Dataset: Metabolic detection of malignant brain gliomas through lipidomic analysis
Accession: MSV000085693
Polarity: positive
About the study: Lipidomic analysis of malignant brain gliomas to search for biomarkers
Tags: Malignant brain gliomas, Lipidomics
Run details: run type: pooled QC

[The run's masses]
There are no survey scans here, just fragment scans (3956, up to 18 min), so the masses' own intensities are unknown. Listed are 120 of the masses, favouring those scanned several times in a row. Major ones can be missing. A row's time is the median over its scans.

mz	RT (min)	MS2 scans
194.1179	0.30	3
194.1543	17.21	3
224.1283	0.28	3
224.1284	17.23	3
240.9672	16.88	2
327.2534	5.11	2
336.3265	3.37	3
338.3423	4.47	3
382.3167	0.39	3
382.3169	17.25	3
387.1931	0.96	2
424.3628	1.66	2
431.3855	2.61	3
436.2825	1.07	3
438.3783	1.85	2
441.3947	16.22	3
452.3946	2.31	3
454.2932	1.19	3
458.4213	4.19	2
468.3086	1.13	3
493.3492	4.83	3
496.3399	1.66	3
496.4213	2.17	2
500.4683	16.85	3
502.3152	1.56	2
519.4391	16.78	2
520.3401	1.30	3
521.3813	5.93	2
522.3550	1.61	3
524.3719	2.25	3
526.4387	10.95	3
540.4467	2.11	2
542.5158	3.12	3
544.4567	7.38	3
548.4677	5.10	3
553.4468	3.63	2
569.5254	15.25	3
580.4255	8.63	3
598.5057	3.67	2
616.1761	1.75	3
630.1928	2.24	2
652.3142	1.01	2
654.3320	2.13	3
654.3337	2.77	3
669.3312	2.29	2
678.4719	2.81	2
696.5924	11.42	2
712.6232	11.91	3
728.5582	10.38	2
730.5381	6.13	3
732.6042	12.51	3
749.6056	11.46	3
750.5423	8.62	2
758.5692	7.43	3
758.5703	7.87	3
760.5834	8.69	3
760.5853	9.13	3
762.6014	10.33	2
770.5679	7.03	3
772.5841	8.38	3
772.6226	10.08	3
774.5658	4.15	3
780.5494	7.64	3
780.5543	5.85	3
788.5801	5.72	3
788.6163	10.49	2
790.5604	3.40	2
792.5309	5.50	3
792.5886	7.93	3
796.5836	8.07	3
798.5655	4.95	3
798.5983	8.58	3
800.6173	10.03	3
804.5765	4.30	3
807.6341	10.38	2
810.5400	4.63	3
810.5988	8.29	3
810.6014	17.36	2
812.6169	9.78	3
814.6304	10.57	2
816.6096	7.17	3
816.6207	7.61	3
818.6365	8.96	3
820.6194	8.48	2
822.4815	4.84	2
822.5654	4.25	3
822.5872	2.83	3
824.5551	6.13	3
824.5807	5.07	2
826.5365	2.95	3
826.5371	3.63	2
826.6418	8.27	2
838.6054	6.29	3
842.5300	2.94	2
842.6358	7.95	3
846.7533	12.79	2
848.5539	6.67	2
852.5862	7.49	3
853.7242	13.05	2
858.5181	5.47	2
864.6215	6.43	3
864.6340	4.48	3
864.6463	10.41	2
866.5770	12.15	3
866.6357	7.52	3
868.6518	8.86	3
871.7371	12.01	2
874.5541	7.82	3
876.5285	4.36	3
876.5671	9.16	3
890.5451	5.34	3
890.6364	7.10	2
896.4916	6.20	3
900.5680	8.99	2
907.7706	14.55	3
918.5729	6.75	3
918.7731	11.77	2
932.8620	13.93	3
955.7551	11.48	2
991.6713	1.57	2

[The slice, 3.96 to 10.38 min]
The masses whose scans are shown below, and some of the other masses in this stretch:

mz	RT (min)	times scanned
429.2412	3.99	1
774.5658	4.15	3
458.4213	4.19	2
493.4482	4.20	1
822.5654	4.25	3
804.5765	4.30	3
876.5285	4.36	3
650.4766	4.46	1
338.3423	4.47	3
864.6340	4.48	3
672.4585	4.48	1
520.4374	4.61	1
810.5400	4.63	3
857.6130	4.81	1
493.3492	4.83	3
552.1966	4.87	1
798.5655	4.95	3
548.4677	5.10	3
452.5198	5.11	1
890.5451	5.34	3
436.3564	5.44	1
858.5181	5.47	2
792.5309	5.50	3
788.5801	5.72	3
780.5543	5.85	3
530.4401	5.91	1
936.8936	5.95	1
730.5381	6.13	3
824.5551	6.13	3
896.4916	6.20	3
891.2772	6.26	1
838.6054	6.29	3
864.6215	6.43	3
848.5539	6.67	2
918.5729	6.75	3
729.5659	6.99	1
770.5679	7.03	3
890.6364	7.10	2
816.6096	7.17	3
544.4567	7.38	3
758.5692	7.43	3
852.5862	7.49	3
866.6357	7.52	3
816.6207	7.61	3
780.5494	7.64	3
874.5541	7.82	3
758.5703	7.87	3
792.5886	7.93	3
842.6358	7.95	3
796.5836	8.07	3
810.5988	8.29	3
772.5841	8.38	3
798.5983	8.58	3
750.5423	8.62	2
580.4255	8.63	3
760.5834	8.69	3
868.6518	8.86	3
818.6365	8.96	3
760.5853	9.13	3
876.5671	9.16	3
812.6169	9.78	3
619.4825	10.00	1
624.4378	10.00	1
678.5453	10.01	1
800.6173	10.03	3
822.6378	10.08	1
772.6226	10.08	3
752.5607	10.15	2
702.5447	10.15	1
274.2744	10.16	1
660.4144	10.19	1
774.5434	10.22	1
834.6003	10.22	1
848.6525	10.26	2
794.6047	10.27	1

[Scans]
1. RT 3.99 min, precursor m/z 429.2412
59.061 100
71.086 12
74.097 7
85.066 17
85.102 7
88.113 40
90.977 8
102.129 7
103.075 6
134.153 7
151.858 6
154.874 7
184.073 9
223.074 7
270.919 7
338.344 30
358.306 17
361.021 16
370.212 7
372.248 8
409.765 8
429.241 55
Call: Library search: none. Formula: undetermined. By mass alone: 102.129 C6H16N+, 88.113 C5H14N+, 85.102 C6H13+, 85.066 C5H9O+, 74.097 C4H12N+, 71.086 C5H11+, 59.061 C2H7N2+.

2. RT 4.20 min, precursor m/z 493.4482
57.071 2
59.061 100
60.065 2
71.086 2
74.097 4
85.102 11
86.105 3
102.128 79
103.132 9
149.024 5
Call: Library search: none. Ranked ion formulas (unconfirmed): C29H57N4O2+ 0.32; C34H57N2+ 0.09. By mass alone: 102.128 C6H16N+, 85.102 C6H13+, 59.061 C2H7N2+.

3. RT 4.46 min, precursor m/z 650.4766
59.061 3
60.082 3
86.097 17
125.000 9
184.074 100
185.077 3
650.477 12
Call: Fragments are those of a phosphatidylcholine. Mass fits PC 26:0, C34H68NO8P, as [M+H]+.
Peak assignments:
650.477: precursor
184.074: C5H15NO4P+
125.000: C2H6O4P+
86.097: C5H12N+

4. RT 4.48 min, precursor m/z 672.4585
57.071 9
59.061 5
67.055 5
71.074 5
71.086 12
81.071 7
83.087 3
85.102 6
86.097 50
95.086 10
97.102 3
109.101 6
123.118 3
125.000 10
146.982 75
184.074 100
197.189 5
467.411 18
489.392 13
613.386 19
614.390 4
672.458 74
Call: Appears at about the same time as scan 3, and together they fit one molecule, C34H68NO8P, as [M+H]+ there and [M+Na]+ here. The ion is then C34H68NNaO8P+.
Peak assignments:
672.458: precursor
613.386: C31H59NaO8P+
489.392: C29H54NaO4+
146.982: C2H5NaO4P+
109.101: C8H13+
95.086: C7H11+
86.097: C5H12N+
85.102: C6H13+
81.071: C6H9+
71.086: C5H11+
67.055: C5H7+
57.071: C4H9+

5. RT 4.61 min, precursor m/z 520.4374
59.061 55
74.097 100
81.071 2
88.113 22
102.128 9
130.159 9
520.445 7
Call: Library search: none. Formula: undetermined. By mass alone: 130.159 C8H20N+, 102.128 C6H16N+, 88.113 C5H14N+, 74.097 C4H12N+, 59.061 C2H7N2+.

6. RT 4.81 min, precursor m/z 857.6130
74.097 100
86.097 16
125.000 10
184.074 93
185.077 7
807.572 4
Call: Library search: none. Formula: undetermined. By mass alone: 86.097 C5H12N+, 74.097 C4H12N+.

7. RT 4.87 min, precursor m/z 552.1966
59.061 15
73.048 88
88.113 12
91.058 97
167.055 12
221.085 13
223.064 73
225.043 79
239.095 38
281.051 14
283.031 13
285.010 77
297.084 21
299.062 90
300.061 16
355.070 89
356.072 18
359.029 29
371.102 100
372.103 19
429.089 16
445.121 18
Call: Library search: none. Formula: undetermined. By mass alone: 88.113 C5H14N+, 59.061 C2H7N2+.

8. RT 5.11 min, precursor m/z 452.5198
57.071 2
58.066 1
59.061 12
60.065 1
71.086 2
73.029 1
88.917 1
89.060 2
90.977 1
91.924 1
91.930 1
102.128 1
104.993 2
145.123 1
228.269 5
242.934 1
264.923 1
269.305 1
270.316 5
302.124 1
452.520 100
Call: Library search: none. Formula: undetermined. By mass alone: 145.123 C8H17O2+, 102.128 C6H16N+, 89.060 C4H9O2+, 73.029 C3H5O2+, 71.086 C5H11+, 59.061 C2H7N2+, 58.066 C3H8N+, 57.071 C4H9+. Often a marker: 89.060 (polyethylene glycol unit); isomers are possible.

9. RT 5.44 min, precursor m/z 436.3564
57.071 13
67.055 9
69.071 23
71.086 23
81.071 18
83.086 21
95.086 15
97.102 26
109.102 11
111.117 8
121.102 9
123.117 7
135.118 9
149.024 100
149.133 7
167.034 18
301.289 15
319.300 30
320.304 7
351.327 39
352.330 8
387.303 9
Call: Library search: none. Formula: undetermined. By mass alone: 149.133 C11H17+, 135.118 C10H15+, 123.117 C9H15+, 121.102 C9H13+, 111.117 C8H15+, 109.102 C8H13+, 97.102 C7H13+, 95.086 C7H11+, 83.086 C6H11+, 81.071 C6H9+, 71.086 C5H11+, 69.071 C5H9+, 67.055 C5H7+, 57.071 C4H9+.

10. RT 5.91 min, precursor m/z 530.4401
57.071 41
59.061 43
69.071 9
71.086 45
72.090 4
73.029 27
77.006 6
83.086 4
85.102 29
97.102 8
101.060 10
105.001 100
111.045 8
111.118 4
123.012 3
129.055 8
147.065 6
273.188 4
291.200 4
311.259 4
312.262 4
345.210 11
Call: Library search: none. Formula: undetermined. By mass alone: 101.060 C5H9O2+, 97.102 C7H13+, 85.102 C6H13+, 73.029 C3H5O2+, 71.086 C5H11+, 69.071 C5H9+, 59.061 C2H7N2+, 57.071 C4H9+.

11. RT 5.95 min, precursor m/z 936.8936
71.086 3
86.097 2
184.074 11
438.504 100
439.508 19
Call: Best ion formula, uncertain: C59H118NO6+. (p = 0.72).
Peak assignments:
438.504: C30H64N+

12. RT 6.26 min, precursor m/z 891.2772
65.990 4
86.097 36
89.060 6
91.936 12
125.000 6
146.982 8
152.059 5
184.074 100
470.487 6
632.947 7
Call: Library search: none. Formula: undetermined. By mass alone: 89.060 C4H9O2+, 86.097 C5H12N+.

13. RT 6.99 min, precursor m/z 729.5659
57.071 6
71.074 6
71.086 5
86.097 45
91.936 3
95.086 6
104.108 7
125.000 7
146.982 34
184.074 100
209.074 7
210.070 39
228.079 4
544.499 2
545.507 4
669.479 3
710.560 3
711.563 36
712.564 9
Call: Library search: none. Formula: undetermined. By mass alone: 104.108 C5H14NO+, 95.086 C7H11+, 86.097 C5H12N+, 71.086 C5H11+, 57.071 C4H9+.

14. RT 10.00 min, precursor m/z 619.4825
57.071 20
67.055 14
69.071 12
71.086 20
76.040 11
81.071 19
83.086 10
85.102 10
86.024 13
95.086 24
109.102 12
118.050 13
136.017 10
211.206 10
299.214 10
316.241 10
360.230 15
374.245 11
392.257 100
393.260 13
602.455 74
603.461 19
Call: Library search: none. Ranked ion formulas (unconfirmed): C35H63N4O5+ 0.21. By mass alone: 118.050 C4H8NO3+, 109.102 C8H13+, 95.086 C7H11+, 86.024 C3H4NO2+, 85.102 C6H13+, 83.086 C6H11+, 81.071 C6H9+, 76.040 C2H6NO2+, 71.086 C5H11+, 69.071 C5H9+, 67.055 C5H7+, 57.071 C4H9+.

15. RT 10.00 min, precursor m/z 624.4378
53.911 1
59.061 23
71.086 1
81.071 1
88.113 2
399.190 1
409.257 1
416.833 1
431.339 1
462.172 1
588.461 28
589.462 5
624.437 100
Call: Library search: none. Formula: undetermined. By mass alone: 88.113 C5H14N+, 59.061 C2H7N2+.

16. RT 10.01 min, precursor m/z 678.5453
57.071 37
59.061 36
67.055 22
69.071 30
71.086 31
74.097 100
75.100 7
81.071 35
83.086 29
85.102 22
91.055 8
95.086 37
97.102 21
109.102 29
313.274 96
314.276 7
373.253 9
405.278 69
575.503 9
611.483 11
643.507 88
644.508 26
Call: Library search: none. Formula: undetermined. By mass alone: 109.102 C8H13+, 97.102 C7H13+, 95.086 C7H11+, 91.055 C7H7+, 85.102 C6H13+, 83.086 C6H11+, 81.071 C6H9+, 74.097 C4H12N+, 71.086 C5H11+, 69.071 C5H9+, 67.055 C5H7+, 59.061 C2H7N2+, 57.071 C4H9+.

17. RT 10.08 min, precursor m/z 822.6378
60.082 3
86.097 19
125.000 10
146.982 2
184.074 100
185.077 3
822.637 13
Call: Probably PC O-40:5, C48H88NO7P, as [M+H]+. (p = 0.89).
Peak assignments:
822.637: precursor
184.074: C5H15NO4P+
125.000: C2H6O4P+
86.097: C5H12N+

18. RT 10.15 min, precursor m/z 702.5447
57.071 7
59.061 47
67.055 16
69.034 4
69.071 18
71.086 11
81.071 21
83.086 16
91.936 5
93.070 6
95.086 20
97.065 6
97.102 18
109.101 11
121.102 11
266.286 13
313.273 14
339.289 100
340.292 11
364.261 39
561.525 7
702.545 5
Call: Probably PE O-34:2, C39H76NO7P, as [M+H]+. (p = 0.89).
Peak assignments:
702.545: precursor
561.525: C37H69O3+
364.261: C18H39NO4P+
339.289: C21H39O3+
313.273: C19H37O3+
266.286: C18H36N+
121.102: C9H13+
109.101: C8H13+
97.102: C7H13+
97.065: C6H9O+
95.086: C7H11+
93.070: C7H9+
83.086: C6H11+
81.071: C6H9+
71.086: C5H11+
69.071: C5H9+
69.034: C4H5O+
67.055: C5H7+
57.071: C4H9+

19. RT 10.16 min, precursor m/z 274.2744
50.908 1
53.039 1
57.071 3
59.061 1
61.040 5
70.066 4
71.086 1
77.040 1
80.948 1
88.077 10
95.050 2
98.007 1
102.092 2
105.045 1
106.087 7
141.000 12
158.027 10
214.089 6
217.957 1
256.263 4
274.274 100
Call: Ion formula C16H36NO2+; adduct and structure open.

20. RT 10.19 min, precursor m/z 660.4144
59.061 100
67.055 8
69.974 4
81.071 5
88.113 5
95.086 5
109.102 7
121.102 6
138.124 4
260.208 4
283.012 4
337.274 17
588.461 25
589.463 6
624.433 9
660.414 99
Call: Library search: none. Formula: undetermined. By mass alone: 121.102 C9H13+, 109.102 C8H13+, 95.086 C7H11+, 81.071 C6H9+, 67.055 C5H7+, 59.061 C2H7N2+.

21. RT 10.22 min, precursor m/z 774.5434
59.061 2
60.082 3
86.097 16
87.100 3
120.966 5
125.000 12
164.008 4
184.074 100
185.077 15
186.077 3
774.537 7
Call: Best ion formula, uncertain: C43H78NNaO7P+. This ion alone may not settle the call. (p = 0.74).
Peak assignments:
774.537: precursor
164.008: C2H8NNaO4P+
86.097: C5H12N+

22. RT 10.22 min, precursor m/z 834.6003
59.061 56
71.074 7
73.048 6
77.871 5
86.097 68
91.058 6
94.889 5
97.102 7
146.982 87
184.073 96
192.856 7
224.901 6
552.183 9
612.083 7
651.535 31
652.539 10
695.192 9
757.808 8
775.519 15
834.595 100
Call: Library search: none. Formula: undetermined. By mass alone: 97.102 C7H13+, 86.097 C5H12N+, 59.061 C2H7N2+.

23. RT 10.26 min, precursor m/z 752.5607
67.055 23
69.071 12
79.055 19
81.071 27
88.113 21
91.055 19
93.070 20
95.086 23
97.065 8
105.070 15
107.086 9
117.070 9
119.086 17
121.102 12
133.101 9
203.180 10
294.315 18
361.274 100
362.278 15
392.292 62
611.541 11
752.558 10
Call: Level 3: C43H78NO7P | [M+H]+ | PE O-38:5 or isomer. Belongs to ether phosphatidylethanolamine.
Peak assignments:
752.558: precursor
392.292: C20H43NO4P+
361.274: C23H37O3+
294.315: C20H40N+
203.180: C15H23+
133.101: C10H13+
121.102: C9H13+
119.086: C9H11+
117.070: C9H9+
107.086: C8H11+
105.070: C8H9+
97.065: C6H9O+
95.086: C7H11+
93.070: C7H9+
91.055: C7H7+

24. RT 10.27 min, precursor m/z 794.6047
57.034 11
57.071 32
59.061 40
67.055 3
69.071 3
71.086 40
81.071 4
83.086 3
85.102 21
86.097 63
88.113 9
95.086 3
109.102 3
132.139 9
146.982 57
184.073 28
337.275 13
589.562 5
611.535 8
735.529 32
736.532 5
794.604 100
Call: Likely formula C46H84NO7P ([M+H]+, ion C46H85NO7P+). (p = 0.89). Likely class: Glycerophospholipids. A better scan would help confirm this.
Peak assignments:
794.604: precursor
337.275: C21H37O3+
184.073: C5H15NO4P+
132.139: C7H18NO+
109.102: C8H13+
95.086: C7H11+
88.113: C5H14N+
86.097: C5H12N+
85.102: C6H13+
83.086: C6H11+
81.071: C6H9+
71.086: C5H11+
69.071: C5H9+
67.055: C5H7+
57.071: C4H9+
57.034: C3H5O+

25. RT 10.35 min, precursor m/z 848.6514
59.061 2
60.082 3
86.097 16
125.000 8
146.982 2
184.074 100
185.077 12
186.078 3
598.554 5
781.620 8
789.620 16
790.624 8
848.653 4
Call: Likely formula C50H90NO7P ([M+H]+, ion C50H91NO7P+). (p = 0.85).
Peak assignments:
848.653: precursor
789.620: C48H86O6P+
184.074: C5H15NO4P+
125.000: C2H6O4P+
86.097: C5H12N+

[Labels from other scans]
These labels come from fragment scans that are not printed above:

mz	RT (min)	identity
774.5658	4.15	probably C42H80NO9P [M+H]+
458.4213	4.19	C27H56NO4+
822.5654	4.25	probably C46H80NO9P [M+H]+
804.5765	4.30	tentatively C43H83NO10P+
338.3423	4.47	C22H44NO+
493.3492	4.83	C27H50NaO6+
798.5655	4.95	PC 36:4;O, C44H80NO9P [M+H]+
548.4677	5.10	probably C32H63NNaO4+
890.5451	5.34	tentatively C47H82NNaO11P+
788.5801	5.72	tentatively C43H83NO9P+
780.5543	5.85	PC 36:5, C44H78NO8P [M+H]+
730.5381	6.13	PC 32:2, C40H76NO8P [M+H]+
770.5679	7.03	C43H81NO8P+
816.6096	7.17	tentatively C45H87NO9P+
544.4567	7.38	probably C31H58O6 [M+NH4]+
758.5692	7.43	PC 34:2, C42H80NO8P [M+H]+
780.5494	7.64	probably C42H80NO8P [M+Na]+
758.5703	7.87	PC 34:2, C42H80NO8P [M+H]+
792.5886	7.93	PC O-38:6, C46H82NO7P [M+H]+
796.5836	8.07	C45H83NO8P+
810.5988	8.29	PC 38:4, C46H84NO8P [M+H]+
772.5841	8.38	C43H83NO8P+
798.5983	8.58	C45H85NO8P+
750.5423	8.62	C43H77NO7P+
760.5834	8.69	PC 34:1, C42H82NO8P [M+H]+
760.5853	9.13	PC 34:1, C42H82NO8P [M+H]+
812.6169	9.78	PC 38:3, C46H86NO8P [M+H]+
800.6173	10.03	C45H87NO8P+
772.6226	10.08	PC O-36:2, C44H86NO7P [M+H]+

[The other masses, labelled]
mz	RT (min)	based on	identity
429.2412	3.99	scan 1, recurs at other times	unknown (perhaps background, or a peak's tail)
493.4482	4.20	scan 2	unknown
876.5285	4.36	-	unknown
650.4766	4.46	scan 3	PC 26:0, C34H68NO8P [M+H]+
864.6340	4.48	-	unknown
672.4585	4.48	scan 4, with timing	probably [M+Na]+ of the molecule that gives 650.4766 (PC 26:0)
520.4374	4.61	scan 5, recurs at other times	unknown (perhaps background, or a peak's tail)
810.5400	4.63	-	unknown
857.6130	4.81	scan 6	unknown
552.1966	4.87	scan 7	unknown
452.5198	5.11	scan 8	unknown
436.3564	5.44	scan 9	unknown
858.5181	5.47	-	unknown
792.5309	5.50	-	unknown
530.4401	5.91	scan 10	unknown
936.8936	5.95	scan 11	tentatively C59H118NO6+
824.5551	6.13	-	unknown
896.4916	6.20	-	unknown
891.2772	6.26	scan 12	unknown
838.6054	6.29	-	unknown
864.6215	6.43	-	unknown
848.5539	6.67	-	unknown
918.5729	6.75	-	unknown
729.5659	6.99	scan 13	unknown
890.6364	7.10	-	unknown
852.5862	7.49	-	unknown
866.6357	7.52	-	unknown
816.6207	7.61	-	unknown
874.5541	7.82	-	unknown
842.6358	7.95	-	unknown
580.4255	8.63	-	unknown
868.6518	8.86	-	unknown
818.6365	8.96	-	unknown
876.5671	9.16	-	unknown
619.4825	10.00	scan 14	unknown
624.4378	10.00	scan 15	unknown
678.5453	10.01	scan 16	unknown
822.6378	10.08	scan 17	likely PC O-40:5, C48H88NO7P [M+H]+
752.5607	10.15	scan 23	tentatively PE O-38:5 or an isomer, C43H78NO7P [M+H]+
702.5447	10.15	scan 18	likely PE O-34:2, C39H76NO7P [M+H]+
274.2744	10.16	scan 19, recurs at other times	probably C16H36NO2+ (perhaps background, or a peak's tail)
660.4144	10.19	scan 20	unknown
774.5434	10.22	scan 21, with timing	probably [M+Na]+ of the molecule that gives 752.5607 (tentatively PE O-38:5 or an isomer)
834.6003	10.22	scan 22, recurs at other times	unknown (perhaps background, or a peak's tail)
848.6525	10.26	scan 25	probably C50H90NO7P [M+H]+
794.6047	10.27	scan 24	probably C46H84NO7P [M+H]+

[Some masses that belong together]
- At 4.46 min, 2 masses probably come from one molecule, PC 26:0 (C34H68NO8P): 650.4766 [M+H]+ and 672.4585 [M+Na]+.
- At 10.15 min, 2 masses probably come from one molecule, tentatively PE O-38:5 or an isomer (C43H78NO7P): 752.5607 [M+H]+ and 774.5434 [M+Na]+.